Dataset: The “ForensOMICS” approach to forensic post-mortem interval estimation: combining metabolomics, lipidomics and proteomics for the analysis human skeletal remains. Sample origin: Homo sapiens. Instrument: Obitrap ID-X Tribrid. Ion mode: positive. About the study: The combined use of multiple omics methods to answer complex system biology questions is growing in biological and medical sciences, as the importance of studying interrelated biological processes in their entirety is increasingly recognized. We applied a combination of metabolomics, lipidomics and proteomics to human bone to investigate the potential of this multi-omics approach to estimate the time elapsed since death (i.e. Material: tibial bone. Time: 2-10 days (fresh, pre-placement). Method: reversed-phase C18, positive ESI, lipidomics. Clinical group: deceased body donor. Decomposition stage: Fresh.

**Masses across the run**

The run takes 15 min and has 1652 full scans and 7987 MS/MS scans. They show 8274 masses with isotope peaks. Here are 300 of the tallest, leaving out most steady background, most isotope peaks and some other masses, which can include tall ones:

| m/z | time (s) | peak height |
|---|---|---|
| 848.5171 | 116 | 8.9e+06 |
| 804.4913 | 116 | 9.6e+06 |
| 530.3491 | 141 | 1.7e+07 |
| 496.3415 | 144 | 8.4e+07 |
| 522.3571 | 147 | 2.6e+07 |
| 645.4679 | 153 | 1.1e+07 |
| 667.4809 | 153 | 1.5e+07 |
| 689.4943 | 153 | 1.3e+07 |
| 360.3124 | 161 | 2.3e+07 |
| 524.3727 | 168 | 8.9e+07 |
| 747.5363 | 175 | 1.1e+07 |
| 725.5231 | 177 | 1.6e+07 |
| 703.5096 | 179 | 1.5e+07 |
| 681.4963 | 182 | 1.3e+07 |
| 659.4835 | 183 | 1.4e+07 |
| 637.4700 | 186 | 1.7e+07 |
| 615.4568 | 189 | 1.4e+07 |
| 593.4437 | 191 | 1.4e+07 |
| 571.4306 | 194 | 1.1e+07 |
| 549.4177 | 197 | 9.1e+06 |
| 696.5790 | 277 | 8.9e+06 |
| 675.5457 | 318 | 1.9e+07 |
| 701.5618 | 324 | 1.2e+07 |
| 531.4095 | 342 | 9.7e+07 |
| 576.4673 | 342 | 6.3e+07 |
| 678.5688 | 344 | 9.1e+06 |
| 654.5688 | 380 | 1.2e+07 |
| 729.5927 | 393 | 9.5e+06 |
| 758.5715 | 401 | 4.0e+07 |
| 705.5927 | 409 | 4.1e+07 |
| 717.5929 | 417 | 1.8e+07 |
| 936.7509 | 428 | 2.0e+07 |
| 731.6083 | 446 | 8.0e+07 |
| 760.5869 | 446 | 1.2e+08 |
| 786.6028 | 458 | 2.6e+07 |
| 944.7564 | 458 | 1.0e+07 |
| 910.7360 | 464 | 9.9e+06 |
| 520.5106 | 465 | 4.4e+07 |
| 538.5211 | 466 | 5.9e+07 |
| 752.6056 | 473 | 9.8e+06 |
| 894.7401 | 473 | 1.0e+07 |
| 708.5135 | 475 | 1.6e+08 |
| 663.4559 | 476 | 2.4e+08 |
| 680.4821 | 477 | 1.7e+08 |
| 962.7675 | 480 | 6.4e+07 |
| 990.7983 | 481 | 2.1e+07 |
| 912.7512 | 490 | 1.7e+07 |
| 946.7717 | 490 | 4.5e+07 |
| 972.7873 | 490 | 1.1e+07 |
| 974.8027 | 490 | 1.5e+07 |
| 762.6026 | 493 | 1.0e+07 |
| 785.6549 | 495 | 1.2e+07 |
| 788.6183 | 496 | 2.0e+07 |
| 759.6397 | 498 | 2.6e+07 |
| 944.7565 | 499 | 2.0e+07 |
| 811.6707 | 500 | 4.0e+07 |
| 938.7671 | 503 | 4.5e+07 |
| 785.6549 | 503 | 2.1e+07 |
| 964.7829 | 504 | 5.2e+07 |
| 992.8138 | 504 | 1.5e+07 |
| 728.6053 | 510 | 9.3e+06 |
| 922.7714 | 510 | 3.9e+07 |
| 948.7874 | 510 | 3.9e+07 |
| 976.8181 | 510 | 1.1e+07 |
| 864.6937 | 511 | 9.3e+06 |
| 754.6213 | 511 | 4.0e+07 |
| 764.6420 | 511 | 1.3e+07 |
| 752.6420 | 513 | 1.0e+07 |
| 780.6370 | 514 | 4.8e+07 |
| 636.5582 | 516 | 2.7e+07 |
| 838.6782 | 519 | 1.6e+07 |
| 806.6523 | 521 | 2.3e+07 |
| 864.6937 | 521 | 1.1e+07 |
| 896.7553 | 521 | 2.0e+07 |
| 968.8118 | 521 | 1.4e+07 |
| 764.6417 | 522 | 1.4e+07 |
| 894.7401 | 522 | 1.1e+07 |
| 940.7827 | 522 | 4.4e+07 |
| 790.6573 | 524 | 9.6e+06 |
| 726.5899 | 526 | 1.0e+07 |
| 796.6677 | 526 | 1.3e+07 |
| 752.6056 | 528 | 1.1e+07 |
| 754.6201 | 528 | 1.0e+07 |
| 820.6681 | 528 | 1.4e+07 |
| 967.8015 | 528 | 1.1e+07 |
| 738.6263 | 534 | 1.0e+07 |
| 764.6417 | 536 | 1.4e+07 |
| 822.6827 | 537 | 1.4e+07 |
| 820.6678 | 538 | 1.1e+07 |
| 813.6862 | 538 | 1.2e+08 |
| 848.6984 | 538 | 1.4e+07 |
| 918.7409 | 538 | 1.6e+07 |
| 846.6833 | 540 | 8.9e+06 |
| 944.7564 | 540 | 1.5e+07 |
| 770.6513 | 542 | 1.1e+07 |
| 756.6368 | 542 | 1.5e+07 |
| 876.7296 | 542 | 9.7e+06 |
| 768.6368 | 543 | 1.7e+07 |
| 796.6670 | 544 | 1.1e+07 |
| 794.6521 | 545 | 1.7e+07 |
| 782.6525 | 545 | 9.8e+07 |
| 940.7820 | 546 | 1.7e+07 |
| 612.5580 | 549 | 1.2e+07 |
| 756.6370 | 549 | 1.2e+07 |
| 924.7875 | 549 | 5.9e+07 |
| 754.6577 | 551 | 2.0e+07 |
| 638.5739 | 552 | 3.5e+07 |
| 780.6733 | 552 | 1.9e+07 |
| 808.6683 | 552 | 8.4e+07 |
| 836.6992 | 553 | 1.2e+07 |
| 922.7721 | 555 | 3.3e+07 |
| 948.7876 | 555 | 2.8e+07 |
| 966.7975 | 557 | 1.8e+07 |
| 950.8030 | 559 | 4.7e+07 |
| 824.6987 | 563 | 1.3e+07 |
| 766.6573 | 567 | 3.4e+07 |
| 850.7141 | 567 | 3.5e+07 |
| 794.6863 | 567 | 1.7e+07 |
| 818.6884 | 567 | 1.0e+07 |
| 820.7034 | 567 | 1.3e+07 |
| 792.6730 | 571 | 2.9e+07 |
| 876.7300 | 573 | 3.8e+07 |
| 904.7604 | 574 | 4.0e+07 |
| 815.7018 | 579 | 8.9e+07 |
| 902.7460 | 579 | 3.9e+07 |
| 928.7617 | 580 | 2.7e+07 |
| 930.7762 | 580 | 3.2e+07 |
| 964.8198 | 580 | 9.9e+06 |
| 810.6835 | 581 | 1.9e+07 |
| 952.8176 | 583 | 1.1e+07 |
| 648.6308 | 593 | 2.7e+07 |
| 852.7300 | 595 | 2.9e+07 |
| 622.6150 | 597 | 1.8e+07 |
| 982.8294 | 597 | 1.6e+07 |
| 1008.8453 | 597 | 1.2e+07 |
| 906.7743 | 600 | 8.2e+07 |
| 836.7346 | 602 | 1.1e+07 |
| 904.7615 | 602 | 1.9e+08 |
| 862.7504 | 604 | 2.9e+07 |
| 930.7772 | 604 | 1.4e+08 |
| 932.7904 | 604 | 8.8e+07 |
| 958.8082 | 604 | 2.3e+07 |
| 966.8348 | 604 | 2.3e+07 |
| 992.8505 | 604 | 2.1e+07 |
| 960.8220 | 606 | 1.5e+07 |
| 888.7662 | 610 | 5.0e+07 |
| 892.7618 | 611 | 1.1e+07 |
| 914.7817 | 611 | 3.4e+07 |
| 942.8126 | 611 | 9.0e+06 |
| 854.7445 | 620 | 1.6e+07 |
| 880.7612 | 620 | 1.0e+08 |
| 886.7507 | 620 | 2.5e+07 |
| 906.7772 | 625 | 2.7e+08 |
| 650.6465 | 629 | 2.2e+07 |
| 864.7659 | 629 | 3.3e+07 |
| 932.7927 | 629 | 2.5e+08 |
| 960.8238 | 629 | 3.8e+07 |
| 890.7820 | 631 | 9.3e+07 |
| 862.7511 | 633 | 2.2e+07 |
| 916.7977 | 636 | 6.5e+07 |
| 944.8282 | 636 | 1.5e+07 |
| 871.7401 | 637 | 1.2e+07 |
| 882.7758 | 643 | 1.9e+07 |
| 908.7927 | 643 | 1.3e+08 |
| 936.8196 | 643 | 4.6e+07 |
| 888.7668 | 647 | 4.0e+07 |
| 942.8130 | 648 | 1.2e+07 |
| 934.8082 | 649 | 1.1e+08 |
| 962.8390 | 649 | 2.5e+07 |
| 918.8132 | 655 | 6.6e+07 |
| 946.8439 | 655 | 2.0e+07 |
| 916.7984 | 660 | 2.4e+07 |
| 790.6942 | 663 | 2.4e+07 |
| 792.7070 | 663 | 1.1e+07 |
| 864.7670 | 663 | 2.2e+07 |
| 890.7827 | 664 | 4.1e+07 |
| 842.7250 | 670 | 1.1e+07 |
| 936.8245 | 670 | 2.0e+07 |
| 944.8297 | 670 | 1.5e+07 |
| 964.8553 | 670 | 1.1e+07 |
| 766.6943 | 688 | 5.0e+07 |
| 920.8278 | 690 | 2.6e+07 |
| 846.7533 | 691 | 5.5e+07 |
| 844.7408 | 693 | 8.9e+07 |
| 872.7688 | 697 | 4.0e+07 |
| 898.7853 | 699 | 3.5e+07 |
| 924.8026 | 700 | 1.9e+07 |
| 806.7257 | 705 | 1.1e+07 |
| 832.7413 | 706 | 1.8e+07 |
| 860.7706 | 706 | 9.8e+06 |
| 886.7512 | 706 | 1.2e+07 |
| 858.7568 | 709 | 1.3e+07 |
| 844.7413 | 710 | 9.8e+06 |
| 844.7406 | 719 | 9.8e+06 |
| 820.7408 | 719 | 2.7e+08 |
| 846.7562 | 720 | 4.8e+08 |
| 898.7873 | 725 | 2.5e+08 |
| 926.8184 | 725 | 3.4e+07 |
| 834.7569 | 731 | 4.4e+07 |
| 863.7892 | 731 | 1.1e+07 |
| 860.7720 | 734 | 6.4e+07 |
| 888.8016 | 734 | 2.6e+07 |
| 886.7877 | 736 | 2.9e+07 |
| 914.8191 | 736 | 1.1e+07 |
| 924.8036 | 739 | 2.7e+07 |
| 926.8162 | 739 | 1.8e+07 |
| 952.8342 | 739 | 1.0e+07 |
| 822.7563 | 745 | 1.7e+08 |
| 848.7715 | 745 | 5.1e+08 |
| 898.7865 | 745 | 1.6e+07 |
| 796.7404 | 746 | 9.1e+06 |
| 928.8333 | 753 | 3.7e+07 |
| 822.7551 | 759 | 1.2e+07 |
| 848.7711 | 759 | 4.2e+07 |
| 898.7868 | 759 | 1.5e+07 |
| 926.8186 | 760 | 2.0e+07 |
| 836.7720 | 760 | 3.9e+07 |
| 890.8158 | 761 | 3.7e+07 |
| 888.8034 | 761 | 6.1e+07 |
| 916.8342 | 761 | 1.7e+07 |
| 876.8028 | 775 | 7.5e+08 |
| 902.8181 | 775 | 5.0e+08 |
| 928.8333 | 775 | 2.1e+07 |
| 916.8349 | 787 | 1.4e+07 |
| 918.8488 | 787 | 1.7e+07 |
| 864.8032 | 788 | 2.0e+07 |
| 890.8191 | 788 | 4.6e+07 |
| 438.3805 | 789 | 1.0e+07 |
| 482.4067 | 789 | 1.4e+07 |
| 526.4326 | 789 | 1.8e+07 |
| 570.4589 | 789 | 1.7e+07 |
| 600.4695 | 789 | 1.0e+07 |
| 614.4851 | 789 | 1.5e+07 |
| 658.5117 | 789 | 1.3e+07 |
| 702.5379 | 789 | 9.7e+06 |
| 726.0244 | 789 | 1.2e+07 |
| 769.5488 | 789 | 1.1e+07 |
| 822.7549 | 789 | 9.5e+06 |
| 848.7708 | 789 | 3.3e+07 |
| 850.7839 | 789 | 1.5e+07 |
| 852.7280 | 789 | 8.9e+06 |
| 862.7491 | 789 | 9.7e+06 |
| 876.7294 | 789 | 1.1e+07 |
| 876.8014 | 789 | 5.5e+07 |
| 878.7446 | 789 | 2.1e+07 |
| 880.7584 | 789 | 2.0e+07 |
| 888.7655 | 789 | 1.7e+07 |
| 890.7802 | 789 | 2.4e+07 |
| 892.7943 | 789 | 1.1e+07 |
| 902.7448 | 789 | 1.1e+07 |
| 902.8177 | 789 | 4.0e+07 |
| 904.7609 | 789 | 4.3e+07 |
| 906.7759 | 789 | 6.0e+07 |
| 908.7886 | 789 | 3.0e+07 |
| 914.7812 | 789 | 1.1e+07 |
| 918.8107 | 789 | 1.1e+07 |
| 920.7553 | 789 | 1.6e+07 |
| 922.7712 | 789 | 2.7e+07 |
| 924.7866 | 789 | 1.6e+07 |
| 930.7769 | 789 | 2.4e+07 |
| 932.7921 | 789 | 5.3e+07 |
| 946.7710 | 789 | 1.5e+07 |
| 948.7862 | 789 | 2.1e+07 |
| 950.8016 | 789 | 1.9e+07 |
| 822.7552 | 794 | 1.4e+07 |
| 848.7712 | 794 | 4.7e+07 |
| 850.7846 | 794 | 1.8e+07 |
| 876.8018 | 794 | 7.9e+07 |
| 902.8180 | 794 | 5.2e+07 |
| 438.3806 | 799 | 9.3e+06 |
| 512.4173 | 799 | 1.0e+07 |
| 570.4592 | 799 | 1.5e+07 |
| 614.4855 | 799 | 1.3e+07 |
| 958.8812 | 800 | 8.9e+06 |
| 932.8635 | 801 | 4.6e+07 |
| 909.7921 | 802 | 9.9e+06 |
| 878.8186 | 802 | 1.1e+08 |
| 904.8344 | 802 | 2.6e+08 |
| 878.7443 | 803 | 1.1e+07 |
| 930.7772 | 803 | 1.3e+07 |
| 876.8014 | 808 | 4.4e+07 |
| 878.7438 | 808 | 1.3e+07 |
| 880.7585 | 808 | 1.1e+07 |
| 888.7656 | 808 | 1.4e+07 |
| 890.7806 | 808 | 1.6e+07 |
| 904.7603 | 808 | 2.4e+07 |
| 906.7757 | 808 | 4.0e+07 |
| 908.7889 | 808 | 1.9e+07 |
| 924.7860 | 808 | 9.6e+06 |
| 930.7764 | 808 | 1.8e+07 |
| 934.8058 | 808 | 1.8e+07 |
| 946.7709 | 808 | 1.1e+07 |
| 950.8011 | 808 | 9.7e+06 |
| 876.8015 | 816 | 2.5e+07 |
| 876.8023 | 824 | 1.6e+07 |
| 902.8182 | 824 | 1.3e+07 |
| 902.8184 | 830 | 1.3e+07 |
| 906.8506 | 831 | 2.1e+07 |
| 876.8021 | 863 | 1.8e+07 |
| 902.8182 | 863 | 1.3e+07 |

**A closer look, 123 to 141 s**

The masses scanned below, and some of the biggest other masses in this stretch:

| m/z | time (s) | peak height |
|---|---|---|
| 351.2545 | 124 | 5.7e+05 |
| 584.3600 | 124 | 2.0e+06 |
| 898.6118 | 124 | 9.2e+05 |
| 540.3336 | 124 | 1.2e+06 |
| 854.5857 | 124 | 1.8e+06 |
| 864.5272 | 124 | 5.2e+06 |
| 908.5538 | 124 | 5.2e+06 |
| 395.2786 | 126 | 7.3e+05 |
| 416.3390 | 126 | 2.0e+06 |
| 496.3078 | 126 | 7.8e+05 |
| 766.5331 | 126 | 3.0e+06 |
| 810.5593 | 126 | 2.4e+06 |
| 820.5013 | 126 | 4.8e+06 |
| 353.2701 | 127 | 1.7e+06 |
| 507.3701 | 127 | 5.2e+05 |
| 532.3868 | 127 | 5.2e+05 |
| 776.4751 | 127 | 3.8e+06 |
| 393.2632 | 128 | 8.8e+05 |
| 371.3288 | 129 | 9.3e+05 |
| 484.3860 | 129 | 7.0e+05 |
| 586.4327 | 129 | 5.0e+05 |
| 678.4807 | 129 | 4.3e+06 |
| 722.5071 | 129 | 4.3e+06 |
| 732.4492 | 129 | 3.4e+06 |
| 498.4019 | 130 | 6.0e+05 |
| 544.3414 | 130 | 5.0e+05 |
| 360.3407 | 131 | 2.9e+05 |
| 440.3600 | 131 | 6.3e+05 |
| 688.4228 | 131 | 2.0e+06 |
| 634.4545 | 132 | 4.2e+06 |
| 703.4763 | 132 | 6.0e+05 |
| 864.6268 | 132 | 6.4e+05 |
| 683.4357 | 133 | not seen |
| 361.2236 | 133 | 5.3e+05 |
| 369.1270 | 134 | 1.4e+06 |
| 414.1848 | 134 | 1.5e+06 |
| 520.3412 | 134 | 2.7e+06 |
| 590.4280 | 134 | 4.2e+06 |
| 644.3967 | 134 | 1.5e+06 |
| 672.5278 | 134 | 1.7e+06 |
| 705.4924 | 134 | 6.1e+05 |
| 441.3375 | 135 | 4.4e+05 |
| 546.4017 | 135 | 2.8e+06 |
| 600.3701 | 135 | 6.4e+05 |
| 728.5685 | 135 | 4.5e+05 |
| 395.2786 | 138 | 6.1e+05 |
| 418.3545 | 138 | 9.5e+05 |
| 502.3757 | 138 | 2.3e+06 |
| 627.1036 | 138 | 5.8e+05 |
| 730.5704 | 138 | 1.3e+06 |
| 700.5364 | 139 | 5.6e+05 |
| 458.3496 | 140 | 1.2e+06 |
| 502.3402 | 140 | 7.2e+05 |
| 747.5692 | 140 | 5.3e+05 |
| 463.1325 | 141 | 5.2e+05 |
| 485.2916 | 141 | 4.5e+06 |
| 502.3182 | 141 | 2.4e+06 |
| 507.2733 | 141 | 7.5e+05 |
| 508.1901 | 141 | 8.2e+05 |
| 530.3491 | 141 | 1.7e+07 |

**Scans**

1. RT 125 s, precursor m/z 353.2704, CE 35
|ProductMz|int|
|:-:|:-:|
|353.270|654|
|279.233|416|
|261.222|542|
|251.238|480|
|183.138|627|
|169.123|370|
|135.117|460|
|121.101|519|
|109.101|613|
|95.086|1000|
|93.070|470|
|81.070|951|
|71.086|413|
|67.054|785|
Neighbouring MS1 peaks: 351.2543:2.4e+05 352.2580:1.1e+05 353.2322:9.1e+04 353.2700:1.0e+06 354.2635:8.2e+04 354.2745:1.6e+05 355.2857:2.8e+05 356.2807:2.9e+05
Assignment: Composition C21H37O4+; not identified further.
Peak assignments: 353.270 C21H37O4+ precursor | 279.233 C18H31O2+ loss of C3H6O2 | 261.222 C18H29O+ loss of C3H8O3 | 251.238 C17H31O+ | 183.138 C11H19O2+ | 169.123 C10H17O2+ | 109.101 C8H13+ | 95.086 C7H11+ | 93.070 C7H9+ | 81.070 C6H9+ | 71.086 C5H11+ | 67.054 C5H7+

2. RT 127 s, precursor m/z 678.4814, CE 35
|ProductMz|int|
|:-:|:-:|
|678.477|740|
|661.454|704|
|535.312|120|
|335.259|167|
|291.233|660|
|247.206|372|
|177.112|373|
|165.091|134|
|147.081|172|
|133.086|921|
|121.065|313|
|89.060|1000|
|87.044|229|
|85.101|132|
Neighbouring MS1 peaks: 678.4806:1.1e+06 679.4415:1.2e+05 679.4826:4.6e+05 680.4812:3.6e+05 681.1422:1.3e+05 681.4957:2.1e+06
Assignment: Tentatively CCCCCCCCCc1ccc(OCCOCCOCCOCCOCCOCCOCCOCCOCCOCCO)cc1 or a related isomer (C35H64O11, [M+NH4]+).
Chance of each structure for C35H64O11 [M+NH4]+: CCCCCCCCCc1ccc(OCCOCCOCCOCCOCCOCCOCCOCCOCCOCCO)cc1 0.18 | CCCCCCC(C)(C)c1ccc(OCCOCCOCCOCCOCCOCCOCCOCCOCCOCCO)cc1 0.14 | CC(C)CC(C)CC(C)c1ccc(OCCOCCOCCOCCOCCOCCOCCOCCOCCOCCO)cc1 0.06 | something else 0.62
Peak assignments: 678.477 C35H68NO11+ precursor | 661.454 C35H65O11+ loss of NH3 | 535.312 C26H47O11+ | 335.259 C21H35O3+ | 291.233 C19H31O2+ | 247.206 C17H27O+ | 177.112 C8H17O4+ | 165.091 C10H13O2+ | 147.081 C10H11O+ | 133.086 C6H13O3+ | 121.065 C8H9O+ | 89.060 C4H9O2+ | 87.044 C4H7O2+ | 85.101 C6H13+

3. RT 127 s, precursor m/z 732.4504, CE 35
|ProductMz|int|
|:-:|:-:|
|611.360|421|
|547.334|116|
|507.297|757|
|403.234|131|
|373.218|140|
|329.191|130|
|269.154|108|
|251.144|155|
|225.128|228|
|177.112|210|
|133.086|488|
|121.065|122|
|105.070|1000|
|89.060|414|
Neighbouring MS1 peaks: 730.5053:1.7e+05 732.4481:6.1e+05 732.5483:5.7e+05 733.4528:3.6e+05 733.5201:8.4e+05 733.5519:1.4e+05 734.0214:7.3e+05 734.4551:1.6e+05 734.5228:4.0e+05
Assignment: Small ions: 133.086 C6H13O3+, 121.065 C8H9O+, 105.070 C8H9+, 89.060 C4H9O2+.

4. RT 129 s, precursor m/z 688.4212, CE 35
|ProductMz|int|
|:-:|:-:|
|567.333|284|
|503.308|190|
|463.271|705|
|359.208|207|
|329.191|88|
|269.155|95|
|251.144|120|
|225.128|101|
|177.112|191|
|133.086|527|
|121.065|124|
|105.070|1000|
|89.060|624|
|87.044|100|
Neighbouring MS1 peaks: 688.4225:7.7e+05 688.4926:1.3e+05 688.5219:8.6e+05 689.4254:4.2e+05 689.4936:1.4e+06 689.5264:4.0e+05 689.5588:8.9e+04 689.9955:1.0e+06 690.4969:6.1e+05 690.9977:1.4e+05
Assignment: Formula candidates: C35H63NO10P+ 0.19. Small ions: 133.086 C6H13O3+, 121.065 C8H9O+, 105.070 C8H9+, 89.060 C4H9O2+, 87.044 C4H7O2+. The spectrum may be mixed.

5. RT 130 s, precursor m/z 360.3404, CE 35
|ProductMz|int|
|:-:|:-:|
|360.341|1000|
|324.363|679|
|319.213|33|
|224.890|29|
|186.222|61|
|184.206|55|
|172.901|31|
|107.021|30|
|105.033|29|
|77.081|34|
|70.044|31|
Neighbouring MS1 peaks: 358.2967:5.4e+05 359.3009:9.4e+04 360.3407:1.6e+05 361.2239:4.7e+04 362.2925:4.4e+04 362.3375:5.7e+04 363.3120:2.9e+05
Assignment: Formula candidates: C22H47ClN+ 0.10. Mass differences fit HCl to 324.363.

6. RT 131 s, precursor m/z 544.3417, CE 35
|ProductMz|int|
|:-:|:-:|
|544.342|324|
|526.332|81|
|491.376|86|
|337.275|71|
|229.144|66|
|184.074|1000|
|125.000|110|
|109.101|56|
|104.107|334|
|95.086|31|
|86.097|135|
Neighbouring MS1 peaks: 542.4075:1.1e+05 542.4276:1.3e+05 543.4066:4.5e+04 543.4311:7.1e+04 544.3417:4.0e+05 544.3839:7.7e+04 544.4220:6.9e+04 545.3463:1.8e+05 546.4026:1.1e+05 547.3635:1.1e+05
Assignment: Level 3: LPC 20:4 | C28H50NO7P | [M+H]+. Double-bond position and branching are not determined.
Peak assignments: 544.342 C28H51NO7P+ precursor | 526.332 C28H49NO6P+ loss of H2O | 337.275 C21H37O3+ | 229.144 C12H21O4+ | 184.074 C5H15NO4P+ | 125.000 C2H6O4P+ | 109.101 C8H13+ | 104.107 C5H14NO+ | 86.097 C5H12N+

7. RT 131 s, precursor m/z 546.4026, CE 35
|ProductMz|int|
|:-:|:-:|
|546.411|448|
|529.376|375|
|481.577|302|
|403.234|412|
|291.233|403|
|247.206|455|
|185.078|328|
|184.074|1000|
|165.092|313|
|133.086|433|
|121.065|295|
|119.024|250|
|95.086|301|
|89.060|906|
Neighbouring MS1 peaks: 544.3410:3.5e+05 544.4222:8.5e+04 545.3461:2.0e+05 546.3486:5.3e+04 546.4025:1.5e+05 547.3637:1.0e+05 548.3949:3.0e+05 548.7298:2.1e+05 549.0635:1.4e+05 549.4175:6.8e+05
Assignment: Mass differences fit NH3 to 529.376. Small ions: 165.092 C10H13O2+, 133.086 C6H13O3+, 121.065 C8H9O+, 95.086 C7H11+, 89.060 C4H9O2+.

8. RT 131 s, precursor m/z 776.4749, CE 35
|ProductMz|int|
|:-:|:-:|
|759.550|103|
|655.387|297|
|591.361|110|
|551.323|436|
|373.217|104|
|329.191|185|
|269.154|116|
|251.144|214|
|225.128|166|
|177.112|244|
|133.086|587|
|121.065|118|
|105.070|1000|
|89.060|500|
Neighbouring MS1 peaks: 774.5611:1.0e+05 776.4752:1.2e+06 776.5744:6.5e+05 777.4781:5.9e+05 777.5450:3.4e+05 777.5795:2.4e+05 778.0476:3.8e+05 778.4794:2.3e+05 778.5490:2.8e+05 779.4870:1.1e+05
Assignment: Small ions: 133.086 C6H13O3+, 121.065 C8H9O+, 105.070 C8H9+, 89.060 C4H9O2+.

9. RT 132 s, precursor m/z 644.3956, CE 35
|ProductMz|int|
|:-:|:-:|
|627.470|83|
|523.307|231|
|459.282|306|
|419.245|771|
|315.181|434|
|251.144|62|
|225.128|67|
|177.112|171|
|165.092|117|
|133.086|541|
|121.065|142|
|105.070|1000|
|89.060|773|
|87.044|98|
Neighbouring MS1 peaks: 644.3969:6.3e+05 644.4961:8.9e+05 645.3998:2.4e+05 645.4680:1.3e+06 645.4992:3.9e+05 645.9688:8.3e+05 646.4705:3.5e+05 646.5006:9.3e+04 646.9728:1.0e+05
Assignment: Small ions: 165.092 C10H13O2+, 133.086 C6H13O3+, 121.065 C8H9O+, 105.070 C8H9+, 89.060 C4H9O2+, 87.044 C4H7O2+. The spectrum may be mixed.

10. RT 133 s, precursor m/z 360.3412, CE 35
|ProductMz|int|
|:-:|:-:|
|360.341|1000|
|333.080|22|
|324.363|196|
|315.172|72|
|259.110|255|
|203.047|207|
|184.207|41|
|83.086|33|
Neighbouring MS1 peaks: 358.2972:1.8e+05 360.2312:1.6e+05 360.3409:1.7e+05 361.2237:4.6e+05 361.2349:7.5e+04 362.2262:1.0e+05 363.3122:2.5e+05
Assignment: Mass differences fit HCl to 324.363. Small ions: 83.086 C6H11+.

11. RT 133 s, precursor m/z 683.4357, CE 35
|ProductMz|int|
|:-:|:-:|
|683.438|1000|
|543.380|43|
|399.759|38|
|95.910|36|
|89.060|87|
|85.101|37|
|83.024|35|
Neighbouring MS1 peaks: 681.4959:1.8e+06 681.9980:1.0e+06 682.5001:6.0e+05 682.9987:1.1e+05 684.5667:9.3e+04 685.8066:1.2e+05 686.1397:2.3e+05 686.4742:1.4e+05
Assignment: Composition C35H64NaO11+; not identified further. Another ion of the same compound would help confirm this.

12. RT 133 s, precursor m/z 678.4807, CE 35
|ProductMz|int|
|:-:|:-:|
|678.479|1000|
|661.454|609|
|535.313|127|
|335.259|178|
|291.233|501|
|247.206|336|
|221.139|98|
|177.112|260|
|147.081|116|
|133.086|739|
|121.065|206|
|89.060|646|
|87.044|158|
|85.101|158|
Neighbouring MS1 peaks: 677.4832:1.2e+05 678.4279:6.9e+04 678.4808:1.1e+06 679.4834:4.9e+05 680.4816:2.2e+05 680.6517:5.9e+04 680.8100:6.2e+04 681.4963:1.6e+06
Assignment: Tentatively CCCCCCCCCc1ccc(OCCOCCOCCOCCOCCOCCOCCOCCOCCOCCO)cc1 or a related isomer (C35H64O11, [M+NH4]+).
Chance of each structure for C35H64O11 [M+NH4]+: CCCCCCCCCc1ccc(OCCOCCOCCOCCOCCOCCOCCOCCOCCOCCO)cc1 0.17 | CCCCCCC(C)(C)c1ccc(OCCOCCOCCOCCOCCOCCOCCOCCOCCOCCO)cc1 0.14 | CC(C)CC(C)CC(C)c1ccc(OCCOCCOCCOCCOCCOCCOCCOCCOCCOCCO)cc1 0.06 | something else 0.63
Peak assignments: 678.479 C35H68NO11+ precursor | 661.454 C35H65O11+ loss of NH3 | 535.313 C26H47O11+ | 335.259 C21H35O3+ | 291.233 C19H31O2+ | 247.206 C17H27O+ | 221.139 C10H21O5+ | 177.112 C8H17O4+ | 147.081 C10H11O+ | 133.086 C6H13O3+ | 121.065 C8H9O+ | 89.060 C4H9O2+ | 87.044 C4H7O2+ | 85.101 C6H13+

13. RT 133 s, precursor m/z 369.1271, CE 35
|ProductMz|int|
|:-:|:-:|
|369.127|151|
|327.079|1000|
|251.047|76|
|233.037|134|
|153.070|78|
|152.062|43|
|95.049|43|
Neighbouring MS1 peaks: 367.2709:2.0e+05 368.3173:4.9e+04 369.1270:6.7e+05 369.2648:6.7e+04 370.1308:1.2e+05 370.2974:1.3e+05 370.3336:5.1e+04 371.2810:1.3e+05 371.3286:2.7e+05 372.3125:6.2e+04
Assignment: Composition C21H22O4P+; not identified further. Class: Organic phosphoric acids and derivatives.
Peak assignments: 369.127 C21H22O4P+ precursor | 327.079 C18H16O4P+ loss of C3H6 | 251.047 C12H12O4P+ | 233.037 C12H10O3P+ | 153.070 C12H9+ | 95.049 C6H7O+

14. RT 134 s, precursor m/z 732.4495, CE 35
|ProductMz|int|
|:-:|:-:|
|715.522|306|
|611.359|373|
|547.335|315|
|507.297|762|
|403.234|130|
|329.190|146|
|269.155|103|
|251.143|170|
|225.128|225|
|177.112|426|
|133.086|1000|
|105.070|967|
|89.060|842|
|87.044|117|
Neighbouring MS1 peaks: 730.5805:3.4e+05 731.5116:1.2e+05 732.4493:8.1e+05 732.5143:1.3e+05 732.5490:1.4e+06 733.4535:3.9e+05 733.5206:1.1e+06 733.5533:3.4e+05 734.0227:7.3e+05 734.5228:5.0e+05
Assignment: Small ions: 133.086 C6H13O3+, 105.070 C8H9+, 89.060 C4H9O2+, 87.044 C4H7O2+. The spectrum may be mixed.

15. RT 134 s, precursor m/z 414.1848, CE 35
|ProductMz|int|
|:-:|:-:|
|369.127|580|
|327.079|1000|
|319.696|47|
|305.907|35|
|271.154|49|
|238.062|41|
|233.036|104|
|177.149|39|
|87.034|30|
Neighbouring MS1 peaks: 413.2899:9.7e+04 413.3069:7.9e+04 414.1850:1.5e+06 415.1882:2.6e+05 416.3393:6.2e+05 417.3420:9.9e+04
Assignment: Formula candidates: C23H29NO4P+ 0.08. Mass differences fit C2H7N to 369.127.

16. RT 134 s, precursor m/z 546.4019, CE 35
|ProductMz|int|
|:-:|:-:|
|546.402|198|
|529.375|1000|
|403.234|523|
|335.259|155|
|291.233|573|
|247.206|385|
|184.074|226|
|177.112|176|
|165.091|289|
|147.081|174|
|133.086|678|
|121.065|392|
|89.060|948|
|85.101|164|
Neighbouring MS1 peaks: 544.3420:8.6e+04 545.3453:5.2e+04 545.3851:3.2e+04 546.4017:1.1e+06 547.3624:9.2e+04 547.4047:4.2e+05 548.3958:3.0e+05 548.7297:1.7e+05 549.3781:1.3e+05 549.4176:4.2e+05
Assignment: Tentatively CCCCCCCCCc1ccc(OCCOCCOCCOCCOCCOCCOCCO)cc1 or a related isomer (C29H52O8, [M+NH4]+). Class: Benzene and substituted derivatives.
Chance of each structure for C29H52O8 [M+NH4]+: CCCCCCCCCc1ccc(OCCOCCOCCOCCOCCOCCOCCO)cc1 0.22 | CCCCCCC(C)(C)c1ccc(OCCOCCOCCOCCOCCOCCOCCO)cc1 0.18 | something else 0.60
Peak assignments: 546.402 C29H56NO8+ precursor | 529.375 C29H53O8+ loss of NH3 | 403.234 C20H35O8+ | 291.233 C19H31O2+ | 247.206 C17H27O+ | 165.091 C10H13O2+ | 147.081 C10H11O+ | 121.065 C8H9O+ | 85.101 C6H13+

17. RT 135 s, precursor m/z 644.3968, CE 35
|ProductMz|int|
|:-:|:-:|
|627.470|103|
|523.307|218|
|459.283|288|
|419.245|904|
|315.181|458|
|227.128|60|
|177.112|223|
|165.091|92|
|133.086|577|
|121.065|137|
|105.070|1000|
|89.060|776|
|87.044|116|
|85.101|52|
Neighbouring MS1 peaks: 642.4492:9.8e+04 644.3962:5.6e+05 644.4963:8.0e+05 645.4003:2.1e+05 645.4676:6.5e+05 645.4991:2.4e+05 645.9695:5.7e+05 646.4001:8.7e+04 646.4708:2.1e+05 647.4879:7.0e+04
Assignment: Small ions: 133.086 C6H13O3+, 121.065 C8H9O+, 105.070 C8H9+, 89.060 C4H9O2+, 87.044 C4H7O2+, 85.101 C6H13+. The spectrum may be mixed.

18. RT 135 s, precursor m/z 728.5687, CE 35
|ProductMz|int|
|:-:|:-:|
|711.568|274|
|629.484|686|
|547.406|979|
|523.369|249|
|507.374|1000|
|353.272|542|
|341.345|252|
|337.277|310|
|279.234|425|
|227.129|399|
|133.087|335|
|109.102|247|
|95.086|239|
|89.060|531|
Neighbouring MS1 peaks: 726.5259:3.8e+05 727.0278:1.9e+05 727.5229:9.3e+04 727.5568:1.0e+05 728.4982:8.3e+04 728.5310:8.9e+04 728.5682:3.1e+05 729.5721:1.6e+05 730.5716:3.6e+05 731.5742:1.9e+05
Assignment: Small ions: 109.102 C8H13+, 95.086 C7H11+, 89.060 C4H9O2+.

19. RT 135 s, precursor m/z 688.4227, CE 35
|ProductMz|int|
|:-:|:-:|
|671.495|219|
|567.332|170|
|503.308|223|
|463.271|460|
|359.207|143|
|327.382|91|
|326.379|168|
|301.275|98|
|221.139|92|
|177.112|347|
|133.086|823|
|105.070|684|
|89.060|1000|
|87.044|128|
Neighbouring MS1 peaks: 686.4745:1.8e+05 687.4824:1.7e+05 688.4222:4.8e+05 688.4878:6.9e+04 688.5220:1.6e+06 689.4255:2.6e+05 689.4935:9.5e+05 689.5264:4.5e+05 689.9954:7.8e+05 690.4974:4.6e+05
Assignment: Small ions: 133.086 C6H13O3+, 105.070 C8H9+, 89.060 C4H9O2+, 87.044 C4H7O2+. The spectrum may be mixed.

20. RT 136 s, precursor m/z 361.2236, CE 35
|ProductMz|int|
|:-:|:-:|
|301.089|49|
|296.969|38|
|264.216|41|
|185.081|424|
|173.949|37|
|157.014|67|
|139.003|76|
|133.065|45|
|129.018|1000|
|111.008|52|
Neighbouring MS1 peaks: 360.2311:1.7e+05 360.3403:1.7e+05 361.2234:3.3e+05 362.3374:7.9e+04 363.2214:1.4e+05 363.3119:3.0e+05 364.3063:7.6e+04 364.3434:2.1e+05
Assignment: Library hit: Tributyl citrate; C18H32O7; [M+H]+; CCCCOC(=O)CC(O)(CC(=O)OCCCC)C(=O)OCCCC. Compound class: Carboxylic acids and derivatives.
Peak assignments: 185.081 C9H13O4+ | 157.014 C6H5O5+ | 129.018 C5H5O4+ | 111.008 C5H3O3+

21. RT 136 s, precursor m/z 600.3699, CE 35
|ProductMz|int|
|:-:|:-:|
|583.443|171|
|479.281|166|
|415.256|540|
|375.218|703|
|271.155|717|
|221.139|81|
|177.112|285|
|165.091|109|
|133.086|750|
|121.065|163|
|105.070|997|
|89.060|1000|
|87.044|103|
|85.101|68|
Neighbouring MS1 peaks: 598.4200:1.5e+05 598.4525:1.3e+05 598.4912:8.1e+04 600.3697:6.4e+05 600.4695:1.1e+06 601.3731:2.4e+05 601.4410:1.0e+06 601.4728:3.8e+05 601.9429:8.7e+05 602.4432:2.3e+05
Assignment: Small ions: 133.086 C6H13O3+, 121.065 C8H9O+, 105.070 C8H9+, 89.060 C4H9O2+, 87.044 C4H7O2+, 85.101 C6H13+. The spectrum may be mixed.

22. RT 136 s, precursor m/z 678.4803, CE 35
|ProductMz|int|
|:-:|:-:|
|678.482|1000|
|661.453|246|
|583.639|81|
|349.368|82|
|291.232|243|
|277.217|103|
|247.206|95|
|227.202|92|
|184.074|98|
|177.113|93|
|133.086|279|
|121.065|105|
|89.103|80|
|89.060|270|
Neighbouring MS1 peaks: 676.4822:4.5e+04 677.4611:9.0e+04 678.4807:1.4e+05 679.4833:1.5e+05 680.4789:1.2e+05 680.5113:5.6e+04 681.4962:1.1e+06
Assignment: Mass differences fit NH3 to 661.453. Small ions: 133.086 C6H13O3+, 121.065 C8H9O+, 89.060 C4H9O2+.

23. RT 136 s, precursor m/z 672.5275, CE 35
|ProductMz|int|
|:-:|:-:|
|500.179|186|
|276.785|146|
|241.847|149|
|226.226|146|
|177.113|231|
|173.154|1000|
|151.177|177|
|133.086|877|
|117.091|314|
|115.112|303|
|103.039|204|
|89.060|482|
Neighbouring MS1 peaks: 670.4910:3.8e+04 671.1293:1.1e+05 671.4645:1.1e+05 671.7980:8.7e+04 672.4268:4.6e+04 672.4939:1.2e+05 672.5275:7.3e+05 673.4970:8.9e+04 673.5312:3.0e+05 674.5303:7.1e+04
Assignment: C34H74NO11+; most likely C34H70O11 as [M+NH4]+. No structure assigned. Class: Organooxygen compounds.
Peak assignments: 177.113 C8H17O4+ | 173.154 C10H21O2+ | 133.086 C6H13O3+ | 117.091 C6H13O2+ | 115.112 C7H15O+ | 103.039 C4H7O3+ | 89.060 C4H9O2+

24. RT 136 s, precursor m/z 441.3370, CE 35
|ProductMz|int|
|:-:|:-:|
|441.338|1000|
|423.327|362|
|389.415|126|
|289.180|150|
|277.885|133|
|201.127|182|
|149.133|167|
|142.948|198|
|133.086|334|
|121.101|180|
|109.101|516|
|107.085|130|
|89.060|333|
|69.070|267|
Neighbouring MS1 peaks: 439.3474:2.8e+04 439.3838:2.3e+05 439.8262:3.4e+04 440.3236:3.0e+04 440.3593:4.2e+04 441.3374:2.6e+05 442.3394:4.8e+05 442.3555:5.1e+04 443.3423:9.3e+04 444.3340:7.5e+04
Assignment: Small ions: 149.133 C11H17+, 133.086 C6H13O3+, 109.101 C8H13+, 107.085 C8H11+, 89.060 C4H9O2+, 69.070 C5H9+.

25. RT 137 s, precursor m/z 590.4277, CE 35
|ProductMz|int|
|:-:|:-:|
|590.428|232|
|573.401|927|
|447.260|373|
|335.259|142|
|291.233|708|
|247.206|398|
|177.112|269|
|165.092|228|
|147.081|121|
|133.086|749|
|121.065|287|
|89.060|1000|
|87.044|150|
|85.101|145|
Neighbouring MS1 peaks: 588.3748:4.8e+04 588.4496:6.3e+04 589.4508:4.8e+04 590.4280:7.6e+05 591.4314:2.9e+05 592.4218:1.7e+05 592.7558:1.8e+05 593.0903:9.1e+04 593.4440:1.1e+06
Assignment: Tentatively CCCCCCCCCc1ccc(OCCOCCOCCOCCOCCOCCOCCOCCO)cc1 or a related isomer (C31H56O9, [M+NH4]+). Class: Phenol ethers.
Chance of each structure for C31H56O9 [M+NH4]+: CCCCCCCCCc1ccc(OCCOCCOCCOCCOCCOCCOCCOCCO)cc1 0.42 | CCCCCCC(C)(C)c1ccc(OCCOCCOCCOCCOCCOCCOCCOCCO)cc1 0.07 | CCC(C)CCC(CC)c1ccc(OCCOCCOCCOCCOCCOCCOCCOCCO)cc1 0.03 | something else 0.48
Peak assignments: 590.428 C31H60NO9+ precursor | 573.401 C31H57O9+ loss of NH3 | 447.260 C22H39O9+ | 291.233 C19H31O2+ | 247.206 C17H27O+ | 165.092 C10H13O2+ | 147.081 C10H11O+ | 121.065 C8H9O+ | 87.044 C4H7O2+ | 85.101 C6H13+

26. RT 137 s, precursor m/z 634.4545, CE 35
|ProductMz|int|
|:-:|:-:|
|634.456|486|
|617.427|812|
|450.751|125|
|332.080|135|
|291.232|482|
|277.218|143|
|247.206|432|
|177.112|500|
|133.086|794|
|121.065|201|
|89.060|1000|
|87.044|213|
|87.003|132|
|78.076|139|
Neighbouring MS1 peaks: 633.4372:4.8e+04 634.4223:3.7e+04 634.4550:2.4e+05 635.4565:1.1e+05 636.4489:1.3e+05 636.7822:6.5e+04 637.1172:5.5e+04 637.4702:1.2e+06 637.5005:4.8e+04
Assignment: [M+NH4]+ of C33H60O10; best candidate, uncertain: Nonoxynol-9, CCCCCCCCCc1ccc(OCCOCCOCCOCCOCCOCCOCCOCCOCCO)cc1. Class: Phenol ethers.
Chance of each structure for C33H60O10 [M+NH4]+: Nonoxynol-9, CCCCCCCCCc1ccc(OCCOCCOCCOCCOCCOCCOCCOCCOCCO)cc1 0.59 | CCC(C)CCC(CC)c1ccc(OCCOCCOCCOCCOCCOCCOCCOCCOCCO)cc1 0.07 | CCC(C)CC(C)(CC)c1ccc(OCCOCCOCCOCCOCCOCCOCCOCCOCCO)cc1 0.06 | CCCCCCC(C)(C)c1ccc(OCCOCCOCCOCCOCCOCCOCCOCCOCCO)cc1 0.04 | something else 0.24
Peak assignments: 634.456 C33H64NO10+ precursor | 617.427 C33H61O10+ loss of NH3 | 291.232 C19H31O2+ | 247.206 C17H27O+ | 177.112 C8H17O4+ | 133.086 C6H13O3+ | 121.065 C8H9O+ | 89.060 C4H9O2+ | 87.044 C4H7O2+

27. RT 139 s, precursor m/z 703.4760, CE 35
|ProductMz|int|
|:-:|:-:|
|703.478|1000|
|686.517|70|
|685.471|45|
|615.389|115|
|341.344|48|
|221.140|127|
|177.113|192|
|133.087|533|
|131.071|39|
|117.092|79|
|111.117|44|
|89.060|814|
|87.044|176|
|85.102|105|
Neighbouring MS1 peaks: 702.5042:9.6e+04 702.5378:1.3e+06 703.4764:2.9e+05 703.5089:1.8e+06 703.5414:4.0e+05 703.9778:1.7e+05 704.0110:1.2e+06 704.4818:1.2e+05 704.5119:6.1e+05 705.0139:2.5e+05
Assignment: Small ions: 133.087 C6H13O3+, 117.092 C6H13O2+, 111.117 C8H15+, 89.060 C4H9O2+, 87.044 C4H7O2+, 85.102 C6H13+. The spectrum may be mixed.

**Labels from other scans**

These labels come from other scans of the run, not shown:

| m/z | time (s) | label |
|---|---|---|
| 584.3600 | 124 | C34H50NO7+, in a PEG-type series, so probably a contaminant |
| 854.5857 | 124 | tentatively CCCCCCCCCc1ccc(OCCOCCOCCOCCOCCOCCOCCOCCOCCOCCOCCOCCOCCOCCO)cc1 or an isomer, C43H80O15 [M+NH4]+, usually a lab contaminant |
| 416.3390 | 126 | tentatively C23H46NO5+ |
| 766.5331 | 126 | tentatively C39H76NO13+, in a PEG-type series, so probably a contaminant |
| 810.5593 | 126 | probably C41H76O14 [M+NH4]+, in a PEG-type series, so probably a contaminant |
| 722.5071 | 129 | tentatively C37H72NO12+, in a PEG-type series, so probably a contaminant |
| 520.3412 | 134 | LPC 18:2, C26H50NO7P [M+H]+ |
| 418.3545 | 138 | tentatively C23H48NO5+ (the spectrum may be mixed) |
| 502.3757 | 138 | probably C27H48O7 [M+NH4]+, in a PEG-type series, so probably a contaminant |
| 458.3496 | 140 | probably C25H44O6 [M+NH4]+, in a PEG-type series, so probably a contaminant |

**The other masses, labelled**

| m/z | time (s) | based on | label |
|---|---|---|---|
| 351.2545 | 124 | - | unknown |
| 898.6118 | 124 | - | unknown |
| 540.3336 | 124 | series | likely a PEG-type polymer or detergent, one of a series 44.026 Da apart in neutral mass |
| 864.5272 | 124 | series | likely a PEG-type polymer or detergent, one of a series 44.026 Da apart in neutral mass |
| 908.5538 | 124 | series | likely a PEG-type polymer or detergent, one of a series 44.026 Da apart in neutral mass |
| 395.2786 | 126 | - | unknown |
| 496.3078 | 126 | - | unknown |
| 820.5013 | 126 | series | likely a PEG-type polymer or detergent, one of a series 44.026 Da apart in neutral mass |
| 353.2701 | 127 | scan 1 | C21H37O4+ |
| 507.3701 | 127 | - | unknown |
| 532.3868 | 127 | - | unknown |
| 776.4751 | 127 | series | likely a PEG-type polymer or detergent, one of a series 44.026 Da apart in neutral mass |
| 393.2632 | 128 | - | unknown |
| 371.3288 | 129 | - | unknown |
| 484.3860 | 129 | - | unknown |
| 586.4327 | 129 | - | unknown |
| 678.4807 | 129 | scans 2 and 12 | tentatively CCCCCCCCCc1ccc(OCCOCCOCCOCCOCCOCCOCCOCCOCCOCCO)cc1 or an isomer, C35H64O11 [M+NH4]+, usually a lab contaminant |
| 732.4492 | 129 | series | likely a PEG-type polymer or detergent, one of a series 44.026 Da apart in neutral mass |
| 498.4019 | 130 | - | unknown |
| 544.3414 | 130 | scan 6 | LPC 20:4, C28H50NO7P [M+H]+ |
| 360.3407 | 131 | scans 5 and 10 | unknown |
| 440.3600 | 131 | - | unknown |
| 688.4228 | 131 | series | likely a PEG-type polymer or detergent, one of a series 44.026 Da apart in neutral mass |
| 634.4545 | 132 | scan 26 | tentatively Nonoxynol-9, C33H60O10 [M+NH4]+, usually a lab contaminant |
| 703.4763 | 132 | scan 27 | unknown |
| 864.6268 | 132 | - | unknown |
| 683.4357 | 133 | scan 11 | probably C35H64NaO11+ (not in the survey scan, so doubtful) |
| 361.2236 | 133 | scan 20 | putatively Tributyl citrate, C18H32O7 [M+H]+, usually a lab contaminant |
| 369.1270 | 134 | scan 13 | C21H22O4P+ |
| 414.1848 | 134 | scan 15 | unknown |
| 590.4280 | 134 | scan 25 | tentatively CCCCCCCCCc1ccc(OCCOCCOCCOCCOCCOCCOCCOCCO)cc1 or an isomer, C31H56O9 [M+NH4]+, usually a lab contaminant |
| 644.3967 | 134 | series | likely a PEG-type polymer or detergent, one of a series 44.026 Da apart in neutral mass |
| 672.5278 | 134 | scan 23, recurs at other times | probably C34H70O11 [M+NH4]+ (perhaps background, or a peak's tail) |
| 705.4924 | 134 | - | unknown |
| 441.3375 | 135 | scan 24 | unknown |
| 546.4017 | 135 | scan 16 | tentatively CCCCCCCCCc1ccc(OCCOCCOCCOCCOCCOCCOCCO)cc1 or an isomer, C29H52O8 [M+NH4]+, usually a lab contaminant |
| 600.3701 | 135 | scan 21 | unknown |
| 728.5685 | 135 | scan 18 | unknown |
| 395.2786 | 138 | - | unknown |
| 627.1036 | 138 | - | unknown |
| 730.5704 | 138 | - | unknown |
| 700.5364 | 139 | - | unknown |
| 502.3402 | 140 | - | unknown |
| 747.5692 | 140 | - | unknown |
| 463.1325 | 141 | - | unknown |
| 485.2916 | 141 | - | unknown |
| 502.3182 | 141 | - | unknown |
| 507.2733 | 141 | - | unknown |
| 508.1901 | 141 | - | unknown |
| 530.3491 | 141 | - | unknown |